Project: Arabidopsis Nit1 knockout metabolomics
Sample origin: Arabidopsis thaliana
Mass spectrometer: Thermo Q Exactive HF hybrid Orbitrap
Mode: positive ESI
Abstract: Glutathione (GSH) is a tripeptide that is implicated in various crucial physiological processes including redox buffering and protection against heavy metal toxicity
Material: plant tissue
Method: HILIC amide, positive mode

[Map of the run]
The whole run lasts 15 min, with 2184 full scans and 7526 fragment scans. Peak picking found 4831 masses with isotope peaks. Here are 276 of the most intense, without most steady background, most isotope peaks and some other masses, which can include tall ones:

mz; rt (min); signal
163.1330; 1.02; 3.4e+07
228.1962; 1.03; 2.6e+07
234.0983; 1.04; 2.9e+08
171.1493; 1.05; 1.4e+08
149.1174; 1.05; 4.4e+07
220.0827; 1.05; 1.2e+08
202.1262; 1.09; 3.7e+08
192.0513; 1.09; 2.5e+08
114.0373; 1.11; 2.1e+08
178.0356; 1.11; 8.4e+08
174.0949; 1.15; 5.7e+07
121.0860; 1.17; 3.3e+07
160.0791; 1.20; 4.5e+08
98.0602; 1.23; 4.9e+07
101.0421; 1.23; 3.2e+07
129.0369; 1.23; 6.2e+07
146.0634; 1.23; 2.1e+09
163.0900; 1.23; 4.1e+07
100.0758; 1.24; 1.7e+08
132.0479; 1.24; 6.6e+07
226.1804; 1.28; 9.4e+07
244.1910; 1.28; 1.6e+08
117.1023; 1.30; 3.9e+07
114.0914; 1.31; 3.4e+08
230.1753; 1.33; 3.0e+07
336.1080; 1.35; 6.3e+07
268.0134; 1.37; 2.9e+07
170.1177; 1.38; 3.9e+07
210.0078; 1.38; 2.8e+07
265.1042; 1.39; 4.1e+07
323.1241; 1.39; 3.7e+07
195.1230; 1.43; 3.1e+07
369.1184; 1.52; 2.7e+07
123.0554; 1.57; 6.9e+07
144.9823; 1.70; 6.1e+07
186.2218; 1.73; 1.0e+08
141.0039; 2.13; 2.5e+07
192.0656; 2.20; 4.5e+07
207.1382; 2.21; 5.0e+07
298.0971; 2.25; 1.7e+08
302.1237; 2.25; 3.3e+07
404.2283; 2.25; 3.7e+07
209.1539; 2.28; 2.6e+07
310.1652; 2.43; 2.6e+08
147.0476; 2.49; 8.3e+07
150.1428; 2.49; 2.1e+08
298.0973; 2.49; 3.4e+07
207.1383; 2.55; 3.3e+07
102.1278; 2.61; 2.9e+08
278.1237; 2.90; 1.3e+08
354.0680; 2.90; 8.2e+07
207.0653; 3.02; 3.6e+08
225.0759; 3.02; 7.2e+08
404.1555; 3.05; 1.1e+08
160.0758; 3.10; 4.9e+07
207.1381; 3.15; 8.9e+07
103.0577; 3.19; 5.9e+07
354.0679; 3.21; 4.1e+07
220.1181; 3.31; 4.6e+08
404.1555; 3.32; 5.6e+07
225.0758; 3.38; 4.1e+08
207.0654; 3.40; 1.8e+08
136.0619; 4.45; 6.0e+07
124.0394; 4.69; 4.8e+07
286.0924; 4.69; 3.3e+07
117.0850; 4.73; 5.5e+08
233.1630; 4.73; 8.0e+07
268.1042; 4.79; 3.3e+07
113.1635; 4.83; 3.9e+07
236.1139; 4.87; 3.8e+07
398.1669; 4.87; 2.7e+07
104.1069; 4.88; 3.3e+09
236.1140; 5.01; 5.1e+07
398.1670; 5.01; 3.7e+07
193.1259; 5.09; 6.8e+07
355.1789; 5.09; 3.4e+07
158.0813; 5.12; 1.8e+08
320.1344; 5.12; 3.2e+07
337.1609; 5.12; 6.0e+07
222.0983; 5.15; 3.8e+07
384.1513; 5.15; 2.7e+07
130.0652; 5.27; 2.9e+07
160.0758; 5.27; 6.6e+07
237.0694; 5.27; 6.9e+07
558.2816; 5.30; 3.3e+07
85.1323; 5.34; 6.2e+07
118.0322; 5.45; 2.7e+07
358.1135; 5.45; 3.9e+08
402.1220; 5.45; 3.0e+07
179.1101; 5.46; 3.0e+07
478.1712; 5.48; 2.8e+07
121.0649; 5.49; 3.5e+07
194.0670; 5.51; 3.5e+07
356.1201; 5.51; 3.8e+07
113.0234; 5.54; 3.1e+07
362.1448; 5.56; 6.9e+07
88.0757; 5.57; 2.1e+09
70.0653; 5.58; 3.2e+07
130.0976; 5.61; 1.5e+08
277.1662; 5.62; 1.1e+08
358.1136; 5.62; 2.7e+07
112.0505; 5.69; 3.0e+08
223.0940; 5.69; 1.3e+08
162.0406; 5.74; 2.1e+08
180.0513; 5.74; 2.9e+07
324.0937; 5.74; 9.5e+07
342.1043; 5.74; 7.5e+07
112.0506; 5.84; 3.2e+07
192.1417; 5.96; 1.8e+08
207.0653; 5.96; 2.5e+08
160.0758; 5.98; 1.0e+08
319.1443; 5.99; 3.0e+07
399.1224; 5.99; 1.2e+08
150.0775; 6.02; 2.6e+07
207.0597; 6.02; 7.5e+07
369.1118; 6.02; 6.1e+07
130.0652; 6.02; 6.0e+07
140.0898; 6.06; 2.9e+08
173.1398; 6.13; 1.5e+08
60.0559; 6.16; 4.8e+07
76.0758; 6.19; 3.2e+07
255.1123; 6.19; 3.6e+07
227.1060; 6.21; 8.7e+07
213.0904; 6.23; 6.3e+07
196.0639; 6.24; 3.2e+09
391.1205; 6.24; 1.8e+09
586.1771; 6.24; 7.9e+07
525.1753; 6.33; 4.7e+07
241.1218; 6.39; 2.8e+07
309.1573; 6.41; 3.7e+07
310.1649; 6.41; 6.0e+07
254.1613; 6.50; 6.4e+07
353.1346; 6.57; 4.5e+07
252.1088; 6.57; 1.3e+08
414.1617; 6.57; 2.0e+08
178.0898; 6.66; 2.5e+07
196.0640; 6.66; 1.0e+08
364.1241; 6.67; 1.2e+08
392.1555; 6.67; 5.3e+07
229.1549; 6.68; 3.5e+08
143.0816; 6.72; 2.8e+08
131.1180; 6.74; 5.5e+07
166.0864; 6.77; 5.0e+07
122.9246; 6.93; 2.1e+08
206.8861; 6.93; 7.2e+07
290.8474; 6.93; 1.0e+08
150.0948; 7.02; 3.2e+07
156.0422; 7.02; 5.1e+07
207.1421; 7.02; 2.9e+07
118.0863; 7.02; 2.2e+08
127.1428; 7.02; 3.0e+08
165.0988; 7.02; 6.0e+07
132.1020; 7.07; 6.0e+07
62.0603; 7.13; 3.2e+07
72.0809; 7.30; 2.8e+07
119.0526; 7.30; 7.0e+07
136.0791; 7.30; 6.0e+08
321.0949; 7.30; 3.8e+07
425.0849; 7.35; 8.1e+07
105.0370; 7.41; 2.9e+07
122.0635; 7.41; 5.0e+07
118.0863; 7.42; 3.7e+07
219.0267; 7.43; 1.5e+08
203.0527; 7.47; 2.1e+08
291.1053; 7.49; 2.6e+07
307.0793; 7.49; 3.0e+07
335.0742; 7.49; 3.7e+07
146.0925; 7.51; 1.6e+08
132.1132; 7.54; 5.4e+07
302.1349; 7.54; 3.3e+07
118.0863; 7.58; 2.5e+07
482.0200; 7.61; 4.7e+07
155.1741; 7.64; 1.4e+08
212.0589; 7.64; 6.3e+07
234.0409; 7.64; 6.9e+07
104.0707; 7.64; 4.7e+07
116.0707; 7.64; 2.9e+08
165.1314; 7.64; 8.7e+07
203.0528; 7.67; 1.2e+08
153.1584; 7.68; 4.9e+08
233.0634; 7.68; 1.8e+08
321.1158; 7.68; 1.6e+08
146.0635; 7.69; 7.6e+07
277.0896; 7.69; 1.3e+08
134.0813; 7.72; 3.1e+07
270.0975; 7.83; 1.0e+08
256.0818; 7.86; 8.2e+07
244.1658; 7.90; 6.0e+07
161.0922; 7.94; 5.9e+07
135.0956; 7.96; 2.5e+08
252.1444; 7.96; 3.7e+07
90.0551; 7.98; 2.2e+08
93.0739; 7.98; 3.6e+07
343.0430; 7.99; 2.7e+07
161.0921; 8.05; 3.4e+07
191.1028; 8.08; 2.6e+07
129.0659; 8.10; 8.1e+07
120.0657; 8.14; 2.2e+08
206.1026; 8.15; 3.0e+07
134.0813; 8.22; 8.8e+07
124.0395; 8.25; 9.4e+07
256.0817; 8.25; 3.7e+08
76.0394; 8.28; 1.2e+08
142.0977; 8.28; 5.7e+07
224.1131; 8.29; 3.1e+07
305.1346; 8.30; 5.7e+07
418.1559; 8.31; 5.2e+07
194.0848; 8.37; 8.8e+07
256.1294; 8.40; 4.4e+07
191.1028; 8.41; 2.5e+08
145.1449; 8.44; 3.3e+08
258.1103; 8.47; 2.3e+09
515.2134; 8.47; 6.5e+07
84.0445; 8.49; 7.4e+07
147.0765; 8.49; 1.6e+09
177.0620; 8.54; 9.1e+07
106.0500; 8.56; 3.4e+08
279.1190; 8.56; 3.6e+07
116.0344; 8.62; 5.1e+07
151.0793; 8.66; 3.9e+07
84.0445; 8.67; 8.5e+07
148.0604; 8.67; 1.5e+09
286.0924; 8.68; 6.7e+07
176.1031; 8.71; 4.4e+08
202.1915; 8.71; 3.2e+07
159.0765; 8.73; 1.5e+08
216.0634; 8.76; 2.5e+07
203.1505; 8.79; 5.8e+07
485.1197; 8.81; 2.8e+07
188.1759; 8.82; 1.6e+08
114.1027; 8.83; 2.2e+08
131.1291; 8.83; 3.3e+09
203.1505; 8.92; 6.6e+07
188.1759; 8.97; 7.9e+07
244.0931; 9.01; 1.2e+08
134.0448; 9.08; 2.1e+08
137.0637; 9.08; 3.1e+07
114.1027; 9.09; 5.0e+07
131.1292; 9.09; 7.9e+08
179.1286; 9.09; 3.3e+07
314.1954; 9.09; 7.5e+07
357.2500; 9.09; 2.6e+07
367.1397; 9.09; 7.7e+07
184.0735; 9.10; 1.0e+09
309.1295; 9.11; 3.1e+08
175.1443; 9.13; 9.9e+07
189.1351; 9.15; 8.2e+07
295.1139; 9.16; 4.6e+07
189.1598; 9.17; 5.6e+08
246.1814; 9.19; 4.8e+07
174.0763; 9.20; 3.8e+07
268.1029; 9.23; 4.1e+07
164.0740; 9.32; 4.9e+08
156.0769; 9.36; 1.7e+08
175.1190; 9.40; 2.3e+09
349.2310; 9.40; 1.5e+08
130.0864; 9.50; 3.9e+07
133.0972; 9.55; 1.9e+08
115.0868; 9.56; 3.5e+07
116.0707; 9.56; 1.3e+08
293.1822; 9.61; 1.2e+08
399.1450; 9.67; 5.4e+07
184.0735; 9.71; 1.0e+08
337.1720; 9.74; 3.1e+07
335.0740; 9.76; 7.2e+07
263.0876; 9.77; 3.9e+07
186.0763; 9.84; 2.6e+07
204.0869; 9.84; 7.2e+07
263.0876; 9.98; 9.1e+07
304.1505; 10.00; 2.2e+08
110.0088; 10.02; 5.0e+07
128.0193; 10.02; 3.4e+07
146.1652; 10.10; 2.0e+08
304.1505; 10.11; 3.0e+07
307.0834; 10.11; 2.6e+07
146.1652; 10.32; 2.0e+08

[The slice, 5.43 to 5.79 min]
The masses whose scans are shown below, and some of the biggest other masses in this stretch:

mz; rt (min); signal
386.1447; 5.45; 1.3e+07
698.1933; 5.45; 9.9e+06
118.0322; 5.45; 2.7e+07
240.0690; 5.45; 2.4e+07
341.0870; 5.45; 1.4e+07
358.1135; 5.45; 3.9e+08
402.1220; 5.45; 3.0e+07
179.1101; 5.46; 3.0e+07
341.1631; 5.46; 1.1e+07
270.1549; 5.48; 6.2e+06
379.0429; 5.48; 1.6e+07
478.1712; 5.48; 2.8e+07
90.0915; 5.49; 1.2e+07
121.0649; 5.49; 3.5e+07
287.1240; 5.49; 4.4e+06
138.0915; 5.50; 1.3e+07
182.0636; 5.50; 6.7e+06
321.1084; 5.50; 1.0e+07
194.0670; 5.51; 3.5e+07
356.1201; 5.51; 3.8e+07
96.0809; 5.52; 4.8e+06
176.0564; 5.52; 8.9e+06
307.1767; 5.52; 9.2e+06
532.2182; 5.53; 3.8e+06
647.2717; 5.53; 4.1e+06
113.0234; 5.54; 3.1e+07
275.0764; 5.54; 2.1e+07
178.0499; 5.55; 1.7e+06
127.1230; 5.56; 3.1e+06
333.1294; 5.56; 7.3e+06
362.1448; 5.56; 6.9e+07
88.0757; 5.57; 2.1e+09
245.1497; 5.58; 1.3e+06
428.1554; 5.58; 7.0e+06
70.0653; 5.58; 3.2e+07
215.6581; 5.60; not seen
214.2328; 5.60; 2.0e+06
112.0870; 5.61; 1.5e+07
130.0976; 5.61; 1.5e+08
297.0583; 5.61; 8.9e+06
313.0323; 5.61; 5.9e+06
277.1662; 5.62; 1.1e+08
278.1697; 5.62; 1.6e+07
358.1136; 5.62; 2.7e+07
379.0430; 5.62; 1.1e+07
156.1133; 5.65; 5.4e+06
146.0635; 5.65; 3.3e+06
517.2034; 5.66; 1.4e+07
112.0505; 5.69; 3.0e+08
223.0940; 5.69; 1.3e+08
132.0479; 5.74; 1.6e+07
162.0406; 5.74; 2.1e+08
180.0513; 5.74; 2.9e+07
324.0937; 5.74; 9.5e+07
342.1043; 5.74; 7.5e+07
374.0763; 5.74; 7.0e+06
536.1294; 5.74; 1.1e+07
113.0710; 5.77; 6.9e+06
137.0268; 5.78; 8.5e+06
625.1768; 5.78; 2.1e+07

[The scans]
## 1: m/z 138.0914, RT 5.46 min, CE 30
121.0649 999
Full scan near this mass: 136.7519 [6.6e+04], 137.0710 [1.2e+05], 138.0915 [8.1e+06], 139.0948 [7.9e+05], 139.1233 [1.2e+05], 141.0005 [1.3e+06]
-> Ion formula C8H12NO+; adduct and structure open. (p = 1.00). Class: Benzene and substituted derivatives.
Assigned peaks: 121.0649 = C8H9O+ (loss of NH3)

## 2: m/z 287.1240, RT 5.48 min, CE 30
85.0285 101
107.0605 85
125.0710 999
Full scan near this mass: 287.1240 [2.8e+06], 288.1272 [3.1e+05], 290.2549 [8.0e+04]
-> Ion C12H19N2O6+, likely [M+H]+ of C12H18N2O6; structure open. (p = 0.99).
Assigned peaks: 125.0710 = C6H9N2O+ (loss of C6H10O5) | 107.0605 = C6H7N2+ (loss of C6H12O6) | 85.0285 = C4H5O2+

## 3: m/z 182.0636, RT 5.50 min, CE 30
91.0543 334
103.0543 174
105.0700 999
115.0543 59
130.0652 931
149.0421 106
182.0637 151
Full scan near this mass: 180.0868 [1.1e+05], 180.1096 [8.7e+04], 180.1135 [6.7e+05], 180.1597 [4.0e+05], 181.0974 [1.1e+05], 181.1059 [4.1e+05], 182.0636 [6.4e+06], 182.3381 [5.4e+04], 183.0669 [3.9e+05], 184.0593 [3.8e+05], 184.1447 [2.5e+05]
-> Ion formula C9H12NOS+; adduct and structure open. (p = 1.00). Class: Benzene and substituted derivatives.
Assigned peaks: 182.0637 = C9H12NOS+ (precursor) | 130.0652 = C9H8N+ | 115.0543 = C9H7+ | 105.0700 = C8H9+ (loss of CH3NOS) | 103.0543 = C8H7+ (loss of CH5NOS) | 91.0543 = C7H7+ (loss of C2H5NOS)

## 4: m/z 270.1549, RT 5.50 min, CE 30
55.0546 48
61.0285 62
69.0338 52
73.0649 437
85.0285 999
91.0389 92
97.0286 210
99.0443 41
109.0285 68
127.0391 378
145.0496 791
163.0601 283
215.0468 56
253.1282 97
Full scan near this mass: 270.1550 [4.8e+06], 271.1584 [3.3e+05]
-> Ion C10H24NO7+, likely [M+NH4]+ of C10H20O7; structure open. (p = 0.99).
Possible structures for C10H20O7 [M+NH4]+ (probability): 0.08 2,3-Butanediol glucoside, CC(O)C(C)OC1OC(CO)C(O)C(O)C1O | 0.05 2-(3-hydroxybutoxy)-6-(hydroxymethyl)oxane-3,4,5-triol, CC(O)CCOC1OC(CO)C(O)C(O)C1O | 0.87 not listed
Assigned peaks: 253.1282 = C10H21O7+ (loss of NH3) | 145.0496 = C6H9O4+ | 127.0391 = C6H7O3+ | 109.0285 = C6H5O2+ | 99.0443 = C5H7O2+ | 97.0286 = C5H5O2+ | 91.0389 = C3H7O3+ (loss of C7H17NO4) | 85.0285 = C4H5O2+ | 73.0649 = C4H9O+ (loss of C6H15NO6) | 69.0338 = C4H5O+ | 61.0285 = C2H5O2+ | 55.0546 = C4H7+

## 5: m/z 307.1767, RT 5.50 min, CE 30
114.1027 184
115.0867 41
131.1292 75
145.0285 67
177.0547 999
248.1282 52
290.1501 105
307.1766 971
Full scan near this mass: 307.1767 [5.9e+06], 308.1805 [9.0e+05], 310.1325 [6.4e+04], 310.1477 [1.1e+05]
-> Neutral formula C15H22N4O3 ([M+H]+); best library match Feruloyl agmatine, SMILES COc1cc(C=CC(=O)NCCCCN=C(N)N)ccc1O. Class: Cinnamic acids and derivatives.
Assigned peaks: 307.1766 = C15H23N4O3+ (precursor) | 177.0547 = C10H9O3+ feruloyl acylium | 145.0285 = C9H5O2+ (loss of C6H18N4O) | 131.1292 = C5H15N4+ (piece *NCCCCN=C(N)N) | 114.1027 = C5H12N3+ (piece *CCCCN=C(N)N)

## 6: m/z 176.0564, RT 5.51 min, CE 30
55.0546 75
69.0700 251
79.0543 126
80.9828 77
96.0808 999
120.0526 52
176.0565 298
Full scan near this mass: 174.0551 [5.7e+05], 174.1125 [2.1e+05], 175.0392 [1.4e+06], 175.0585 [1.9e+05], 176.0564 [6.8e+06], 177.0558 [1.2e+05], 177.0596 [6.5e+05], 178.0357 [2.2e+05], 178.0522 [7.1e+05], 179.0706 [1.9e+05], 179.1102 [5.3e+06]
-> Ion C7H14NS2+, likely [M+H]+ of C7H13NS2; structure open. (p = 0.92).
Possible structures for C7H13NS2 [M+H]+ (probability): 0.16 CSSCCCCCC#N (in silico) | 0.84 not listed
Assigned peaks: 176.0565 = C7H14NS2+ (precursor) | 96.0808 = C6H10N+ (loss of CH4S2) | 80.9828 = CH5S2+ (loss of C6H9N) | 79.0543 = C6H7+ | 69.0700 = C5H9+ (loss of C2H5NS2) | 55.0546 = C4H7+ (loss of C3H7NS2)

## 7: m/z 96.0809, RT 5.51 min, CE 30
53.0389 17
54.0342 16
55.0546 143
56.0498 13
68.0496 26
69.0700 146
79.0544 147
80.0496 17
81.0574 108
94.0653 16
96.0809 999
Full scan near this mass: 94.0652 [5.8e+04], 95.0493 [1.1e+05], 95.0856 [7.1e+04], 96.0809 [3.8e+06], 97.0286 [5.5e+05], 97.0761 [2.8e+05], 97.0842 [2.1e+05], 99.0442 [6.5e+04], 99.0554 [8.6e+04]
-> Comes out with scan 6, whose fragments include this mass, so it may be a piece broken off in the ion source. From this scan alone: Ion formula C6H10N+; adduct and structure open. May be an in-source fragment. (p = 1.00).
Assigned peaks: 96.0809 = C6H10N+ (precursor) | 80.0496 = C5H6N+ (loss of CH4) | 79.0544 = C6H7+ (loss of NH3) | 69.0700 = C5H9+ (loss of HCN) | 68.0496 = C4H6N+ (loss of C2H4) | 56.0498 = C3H6N+ (loss of C3H4) | 55.0546 = C4H7+ (loss of C2H3N) | 54.0342 = C3H4N+ (loss of C3H6) | 53.0389 = C4H5+ (loss of C2H5N)

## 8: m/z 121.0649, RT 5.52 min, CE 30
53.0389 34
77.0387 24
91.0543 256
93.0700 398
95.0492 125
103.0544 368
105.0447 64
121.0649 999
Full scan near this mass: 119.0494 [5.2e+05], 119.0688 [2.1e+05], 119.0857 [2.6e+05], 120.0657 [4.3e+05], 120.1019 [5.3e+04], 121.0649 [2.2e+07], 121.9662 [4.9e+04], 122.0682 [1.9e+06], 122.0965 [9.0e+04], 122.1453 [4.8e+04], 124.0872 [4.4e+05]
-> Ion formula C8H9O+; adduct and structure open. (p = 1.00).
Assigned peaks: 121.0649 = C8H9O+ (precursor) | 103.0544 = C8H7+ (loss of H2O) | 95.0492 = C6H7O+ (loss of C2H2) | 93.0700 = C7H9+ (loss of CO) | 91.0543 = C7H7+ (loss of CH2O) | 77.0387 = C6H5+ (loss of C2H4O) | 53.0389 = C4H5+ (loss of C4H4O)

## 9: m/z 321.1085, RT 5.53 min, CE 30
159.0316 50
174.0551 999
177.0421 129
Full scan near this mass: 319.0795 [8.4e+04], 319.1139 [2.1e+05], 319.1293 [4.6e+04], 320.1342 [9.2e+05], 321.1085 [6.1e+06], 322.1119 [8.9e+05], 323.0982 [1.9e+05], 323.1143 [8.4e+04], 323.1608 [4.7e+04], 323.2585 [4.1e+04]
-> Ion C15H17N2O6+, likely [M+H]+ of C15H16N2O6; structure open. (p = 1.00). Class: Carboxylic acids and derivatives.
Possible structures for C15H16N2O6 [M+H]+ (probability): 0.20 COn1cc(C(=O)NC(CCC(=O)O)C(=O)O)c2ccccc21 (in silico) | 0.03 COc1cccc2[nH]cc(C(=O)NC(CCC(=O)O)C(=O)O)c12 (in silico) | 0.77 not listed
Assigned peaks: 177.0421 = C9H7NO3+• | 174.0551 = C10H8NO2+ (loss of C5H9NO4)

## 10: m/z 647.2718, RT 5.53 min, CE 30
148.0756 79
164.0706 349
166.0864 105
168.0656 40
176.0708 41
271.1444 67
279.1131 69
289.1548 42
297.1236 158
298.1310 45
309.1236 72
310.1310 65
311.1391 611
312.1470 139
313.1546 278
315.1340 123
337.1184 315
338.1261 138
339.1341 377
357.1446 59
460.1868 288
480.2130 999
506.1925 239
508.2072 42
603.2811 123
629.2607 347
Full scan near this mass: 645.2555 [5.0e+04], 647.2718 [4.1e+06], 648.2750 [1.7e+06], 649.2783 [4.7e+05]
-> Ion C34H39N4O9+, likely [M+H]+ of C34H38N4O9; structure open. (p = 0.97). Class: Tetrapyrroles and derivatives.
Assigned peaks: 629.2607 = C34H37N4O8+ (loss of H2O) | 603.2811 = C33H39N4O7+ (loss of CO2) | 508.2072 = C27H30N3O7+ (loss of C7H9NO2) | 506.1925 = C27H28N3O7+ (loss of C7H11NO2) | 480.2130 = C26H30N3O6+ (loss of C8H9NO3) | 460.1868 = C26H26N3O5+ (loss of C8H13NO4) | 357.1446 = C19H21N2O5+ | 339.1341 = C19H19N2O4+ | 338.1261 = C19H18N2O4+• | 337.1184 = C19H17N2O4+ | 315.1340 = C17H19N2O4+ | 313.1546 = C18H21N2O3+ | 312.1470 = C18H20N2O3+• | 311.1391 = C18H19N2O3+ | 309.1236 = C18H17N2O3+ | 297.1236 = C17H17N2O3+ | 289.1548 = C16H21N2O3+ | 279.1131 = C17H15N2O2+ | 271.1444 = C16H19N2O2+ | 176.0708 = C10H10NO2+ | 168.0656 = C8H10NO3+ | 166.0864 = C9H12NO2+ | 164.0706 = C9H10NO2+ | 148.0756 = C9H10NO+

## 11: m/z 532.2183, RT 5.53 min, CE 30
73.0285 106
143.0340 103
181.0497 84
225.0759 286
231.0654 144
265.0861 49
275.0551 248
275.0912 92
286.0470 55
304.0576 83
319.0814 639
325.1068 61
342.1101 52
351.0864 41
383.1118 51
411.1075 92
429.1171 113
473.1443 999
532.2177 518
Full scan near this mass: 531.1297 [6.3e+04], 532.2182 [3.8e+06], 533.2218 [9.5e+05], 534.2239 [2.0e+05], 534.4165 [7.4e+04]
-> Tentative composition C27H34NO10+. (p = 0.80).
Assigned peaks: 532.2177 = C27H34NO10+ (precursor) | 473.1443 = C24H25O10+ (loss of C3H9N) | 429.1171 = C22H21O9+ (loss of C5H13NO) | 383.1118 = C21H19O7+ (loss of C6H15NO3) | 325.1068 = C19H17O5+ | 319.0814 = C16H15O7+ | 275.0912 = C15H15O5+ | 275.0551 = C14H11O6+ | 265.0861 = C17H13O3+ | 231.0654 = C13H11O4+ | 225.0759 = C11H13O5+ | 181.0497 = C9H9O4+ | 143.0340 = C6H7O4+ | 73.0285 = C3H5O2+

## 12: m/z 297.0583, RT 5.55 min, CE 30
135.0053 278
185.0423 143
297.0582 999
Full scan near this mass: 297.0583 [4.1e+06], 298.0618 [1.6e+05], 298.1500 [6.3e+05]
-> Ion C11H14NaO8+, likely [M+Na]+ of C11H14O8; structure open. (p = 0.99). Class: Organooxygen compounds.
Possible structures for C11H14O8 [M+Na]+ (probability): 0.49 Erigeroside, O=c1ccocc1OC1OC(CO)C(O)C(O)C1O | 0.51 not listed
Assigned peaks: 297.0582 = C11H14NaO8+ (precursor) | 185.0423 = C6H10NaO5+ (loss of C5H4O3) | 135.0053 = C5H4NaO3+ (loss of C6H10O5)

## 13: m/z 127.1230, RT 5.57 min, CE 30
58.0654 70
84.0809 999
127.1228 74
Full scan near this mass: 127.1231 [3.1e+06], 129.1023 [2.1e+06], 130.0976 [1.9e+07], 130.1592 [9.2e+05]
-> Ion formula C7H15N2+; adduct and structure open. (p = 0.99).
Assigned peaks: 127.1228 = C7H15N2+ (precursor) | 84.0809 = C5H10N+ (loss of C2H5N) | 58.0654 = C3H8N+ (loss of C4H7N)

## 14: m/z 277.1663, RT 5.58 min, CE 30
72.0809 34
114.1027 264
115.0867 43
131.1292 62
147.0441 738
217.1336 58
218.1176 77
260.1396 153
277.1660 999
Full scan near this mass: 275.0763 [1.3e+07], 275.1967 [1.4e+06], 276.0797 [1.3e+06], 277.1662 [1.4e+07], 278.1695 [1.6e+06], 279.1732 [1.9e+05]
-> Tentative: Coumaroyl agmatine (C14H20N4O2, [M+H]+), NC(N)=NCCCCNC(=O)C=Cc1ccc(O)cc1, or a close isomer. (Phenylpropanoids and polyketides / Cinnamic acids and derivatives).
Assigned peaks: 277.1660 = C14H21N4O2+ (precursor) | 260.1396 = C14H18N3O2+ (loss of NH3) | 218.1176 = C13H16NO2+ (loss of CH5N3) | 217.1336 = C13H17N2O+ (loss of CH4N2O) | 147.0441 = C9H7O2+ (loss of C5H14N4) | 131.1292 = C5H15N4+ (loss of C9H6O2) | 115.0867 = C5H11N2O+ (loss of C9H10N2O) | 114.1027 = C5H12N3+ (loss of C9H9NO2) | 72.0809 = C4H10N+

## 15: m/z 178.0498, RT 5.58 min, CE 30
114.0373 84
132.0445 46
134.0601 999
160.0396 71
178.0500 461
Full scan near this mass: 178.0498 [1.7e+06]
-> Ion C9H8NO3+, likely [M+H]+ of C9H7NO3; structure open. (p = 0.92). Class: Indoles and derivatives.
Assigned peaks: 178.0500 = C9H8NO3+ (precursor) | 160.0396 = C9H6NO2+ (loss of H2O) | 134.0601 = C8H8NO+ (loss of CO2) | 132.0445 = C8H6NO+ (loss of CH2O2)

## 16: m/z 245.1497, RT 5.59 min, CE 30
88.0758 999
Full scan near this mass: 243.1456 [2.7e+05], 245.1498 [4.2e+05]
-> Ion C11H21N2O4+, likely [M+H]+ of C11H20N2O4; structure open. (p = 0.79). Class: Carboxylic acids and derivatives.
Assigned peaks: 88.0758 = C4H10NO+ (loss of C7H11NO3)

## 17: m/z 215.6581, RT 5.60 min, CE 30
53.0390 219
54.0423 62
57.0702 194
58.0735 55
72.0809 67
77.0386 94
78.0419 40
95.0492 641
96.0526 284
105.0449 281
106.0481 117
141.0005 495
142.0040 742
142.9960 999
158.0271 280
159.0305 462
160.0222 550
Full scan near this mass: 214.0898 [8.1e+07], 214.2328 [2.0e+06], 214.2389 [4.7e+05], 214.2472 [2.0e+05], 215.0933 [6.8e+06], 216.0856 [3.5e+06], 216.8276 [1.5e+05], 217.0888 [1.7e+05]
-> No annotation.

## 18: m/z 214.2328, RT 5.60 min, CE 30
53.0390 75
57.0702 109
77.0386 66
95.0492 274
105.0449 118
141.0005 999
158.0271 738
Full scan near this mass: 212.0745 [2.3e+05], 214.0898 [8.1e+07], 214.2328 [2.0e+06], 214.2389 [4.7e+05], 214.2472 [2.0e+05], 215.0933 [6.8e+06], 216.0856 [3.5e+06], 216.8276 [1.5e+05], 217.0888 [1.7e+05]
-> Not annotated. The spectrum may be mixed.

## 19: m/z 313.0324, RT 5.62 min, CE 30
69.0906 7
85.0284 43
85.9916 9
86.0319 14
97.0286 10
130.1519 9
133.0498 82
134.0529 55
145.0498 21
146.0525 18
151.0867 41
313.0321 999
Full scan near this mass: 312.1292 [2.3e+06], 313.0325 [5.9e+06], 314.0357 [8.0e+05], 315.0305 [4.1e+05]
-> Appears at about the same time as scan 12, and the two masses fit one molecule, C11H14O8, as [M+Na]+ there and [M+K]+ here. That would make the ion C11H14KO8+.
Assigned peaks: 313.0321 = C11H14KO8+ (precursor) | 145.0498 = C6H9O4+ (loss of C5H5KO4) | 133.0498 = C5H9O4+ (loss of C6H5KO4) | 97.0286 = C5H5O2+ | 85.0284 = C4H5O2+

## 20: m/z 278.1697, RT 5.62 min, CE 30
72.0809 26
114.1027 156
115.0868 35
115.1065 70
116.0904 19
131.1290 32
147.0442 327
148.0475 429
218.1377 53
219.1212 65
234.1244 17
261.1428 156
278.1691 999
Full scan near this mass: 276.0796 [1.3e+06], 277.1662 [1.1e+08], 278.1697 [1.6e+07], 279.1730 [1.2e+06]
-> Ion formula C14H21N4O2+; adduct and structure open. What was isolated is the M+1 isotope of that ion.

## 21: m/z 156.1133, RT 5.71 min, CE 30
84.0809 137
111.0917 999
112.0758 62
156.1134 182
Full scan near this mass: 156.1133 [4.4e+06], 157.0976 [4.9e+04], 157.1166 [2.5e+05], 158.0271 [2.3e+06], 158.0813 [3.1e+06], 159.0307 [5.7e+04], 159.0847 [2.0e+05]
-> Ion formula C7H14N3O+; adduct and structure open. (p = 0.98). Class: Carboxylic acids and derivatives.
Assigned peaks: 156.1134 = C7H14N3O+ (precursor) | 112.0758 = C6H10NO+ (loss of CH4N2) | 111.0917 = C6H11N2+ (loss of CH3NO) | 84.0809 = C5H10N+ (loss of C2H4N2O)

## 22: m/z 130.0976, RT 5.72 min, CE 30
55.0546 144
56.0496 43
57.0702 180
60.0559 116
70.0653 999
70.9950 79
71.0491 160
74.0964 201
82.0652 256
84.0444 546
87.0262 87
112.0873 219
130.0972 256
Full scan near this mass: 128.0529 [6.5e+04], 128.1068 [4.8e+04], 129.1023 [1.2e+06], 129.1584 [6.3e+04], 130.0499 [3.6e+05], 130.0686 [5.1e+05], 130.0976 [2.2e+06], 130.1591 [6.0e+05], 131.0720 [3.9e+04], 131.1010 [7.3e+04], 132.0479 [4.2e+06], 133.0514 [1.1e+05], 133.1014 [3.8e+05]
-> Ion formula C5H12N3O+; adduct and structure open. (p = 1.00).
Possible structures (probability): 0.35 4-guanidinobutanal, N=C(N)NCCCC=O as [M+H]+ | 0.05 1-(diaminomethylidene)pyrrolidin-1-ium-2-ol, NC(N)=[N+]1CCCC1O as [M+H]+ | 0.60 not listed
Assigned peaks: 130.0972 = C5H12N3O+ (precursor) | 112.0873 = C5H10N3+ (loss of H2O) | 84.0444 = C4H6NO+ (loss of CH6N2) | 74.0964 = C4H12N+ (loss of CN2O) | 71.0491 = C4H7O+ (loss of CH5N3) | 70.0653 = C4H8N+ (loss of CH4N2O) | 57.0702 = C4H9+ (loss of CH3N3O) | 56.0496 = C3H6N+ (loss of C2H6N2O) | 55.0546 = C4H7+ (loss of CH5N3O)

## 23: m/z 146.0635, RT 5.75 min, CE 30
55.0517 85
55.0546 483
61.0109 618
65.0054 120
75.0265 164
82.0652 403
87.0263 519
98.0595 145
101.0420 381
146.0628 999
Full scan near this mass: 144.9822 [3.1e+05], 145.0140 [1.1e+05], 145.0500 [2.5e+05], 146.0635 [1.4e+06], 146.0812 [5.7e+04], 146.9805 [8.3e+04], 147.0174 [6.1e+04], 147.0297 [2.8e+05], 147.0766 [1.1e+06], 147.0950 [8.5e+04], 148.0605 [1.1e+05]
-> Ion formula C6H12NOS+; adduct and structure open. (p = 0.99).
Assigned peaks: 146.0628 = C6H12NOS+ (precursor) | 101.0420 = C5H9S+ (loss of CH3NO) | 98.0595 = C5H8NO+ (loss of CH4S) | 87.0263 = C4H7S+ (loss of C2H5NO) | 82.0652 = C5H8N+ (loss of CH4OS) | 75.0265 = C3H7S+ (loss of C3H5NO) | 65.0054 = CH5OS+ (loss of C5H7N) | 61.0109 = C2H5S+ (loss of C4H7NO) | 55.0546 = C4H7+ (loss of C2H5NOS)

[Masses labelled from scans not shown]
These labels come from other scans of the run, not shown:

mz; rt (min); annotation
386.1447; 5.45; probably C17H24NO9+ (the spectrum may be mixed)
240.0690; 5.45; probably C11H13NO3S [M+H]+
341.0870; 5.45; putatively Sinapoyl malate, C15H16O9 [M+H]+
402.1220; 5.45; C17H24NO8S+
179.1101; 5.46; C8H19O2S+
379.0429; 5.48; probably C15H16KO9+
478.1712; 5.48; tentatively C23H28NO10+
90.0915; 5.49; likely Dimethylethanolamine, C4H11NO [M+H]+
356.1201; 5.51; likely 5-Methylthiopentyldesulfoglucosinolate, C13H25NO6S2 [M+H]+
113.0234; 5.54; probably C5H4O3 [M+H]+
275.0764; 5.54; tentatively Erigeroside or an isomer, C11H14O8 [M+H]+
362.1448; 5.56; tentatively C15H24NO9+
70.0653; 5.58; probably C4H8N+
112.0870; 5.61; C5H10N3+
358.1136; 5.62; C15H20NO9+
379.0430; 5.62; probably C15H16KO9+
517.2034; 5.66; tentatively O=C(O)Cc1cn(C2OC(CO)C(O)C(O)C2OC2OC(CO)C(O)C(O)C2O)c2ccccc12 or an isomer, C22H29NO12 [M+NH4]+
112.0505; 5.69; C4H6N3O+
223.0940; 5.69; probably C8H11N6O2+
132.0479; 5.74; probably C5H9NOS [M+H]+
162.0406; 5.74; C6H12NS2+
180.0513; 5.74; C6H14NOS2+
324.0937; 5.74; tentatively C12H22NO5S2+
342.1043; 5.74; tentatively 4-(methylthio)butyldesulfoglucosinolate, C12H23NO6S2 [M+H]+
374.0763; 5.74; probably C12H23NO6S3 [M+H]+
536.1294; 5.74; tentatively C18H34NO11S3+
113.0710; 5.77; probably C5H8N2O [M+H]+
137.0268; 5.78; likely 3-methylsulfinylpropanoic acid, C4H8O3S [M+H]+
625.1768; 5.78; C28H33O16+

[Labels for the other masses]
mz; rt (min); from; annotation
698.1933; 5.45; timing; probably [2M+NH4]+ of the molecule that gives 341.0870 (putatively Sinapoyl malate)
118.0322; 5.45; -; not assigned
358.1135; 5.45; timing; probably [M+NH4]+ of the molecule that gives 341.0870 (putatively Sinapoyl malate)
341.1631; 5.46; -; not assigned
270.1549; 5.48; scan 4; probably C10H20O7 [M+NH4]+
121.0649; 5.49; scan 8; C8H9O+
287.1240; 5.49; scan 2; probably C12H18N2O6 [M+H]+
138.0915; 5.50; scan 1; C8H12NO+
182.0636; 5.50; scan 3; C9H12NOS+
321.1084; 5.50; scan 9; probably C15H16N2O6 [M+H]+
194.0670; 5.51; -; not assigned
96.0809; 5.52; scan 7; C6H10N+
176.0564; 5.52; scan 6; probably C7H13NS2 [M+H]+
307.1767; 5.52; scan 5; putatively Feruloyl agmatine, C15H22N4O3 [M+H]+
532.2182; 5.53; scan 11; tentatively C27H34NO10+
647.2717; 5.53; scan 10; probably C34H38N4O9 [M+H]+
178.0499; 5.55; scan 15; probably C9H7NO3 [M+H]+
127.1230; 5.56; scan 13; C7H15N2+
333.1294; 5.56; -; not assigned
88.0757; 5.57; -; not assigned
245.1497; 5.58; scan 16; probably C11H20N2O4 [M+H]+
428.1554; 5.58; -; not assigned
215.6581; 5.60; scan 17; not assigned
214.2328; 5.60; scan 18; not assigned
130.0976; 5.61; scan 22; C5H12N3O+
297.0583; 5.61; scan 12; probably C11H14O8 [M+Na]+
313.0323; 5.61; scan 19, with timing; probably [M+K]+ of the molecule that gives 297.0583 (C11H14O8)
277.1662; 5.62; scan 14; tentatively Coumaroyl agmatine or an isomer, C14H20N4O2 [M+H]+
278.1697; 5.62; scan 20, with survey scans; probably an isotope peak of 277.1662
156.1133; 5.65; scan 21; C7H14N3O+
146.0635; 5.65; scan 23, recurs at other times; C6H12NOS+ (perhaps background, or a peak's tail)

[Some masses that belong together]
- At 5.45 min, 3 masses probably come from one molecule, putatively Sinapoyl malate (C15H16O9): 341.0870 [M+H]+, 358.1135 [M+NH4]+ and 698.1933 [2M+NH4]+.
- At 5.61 min, 2 masses probably come from one molecule, C11H14O8: 297.0583 [M+Na]+ and 313.0323 [M+K]+.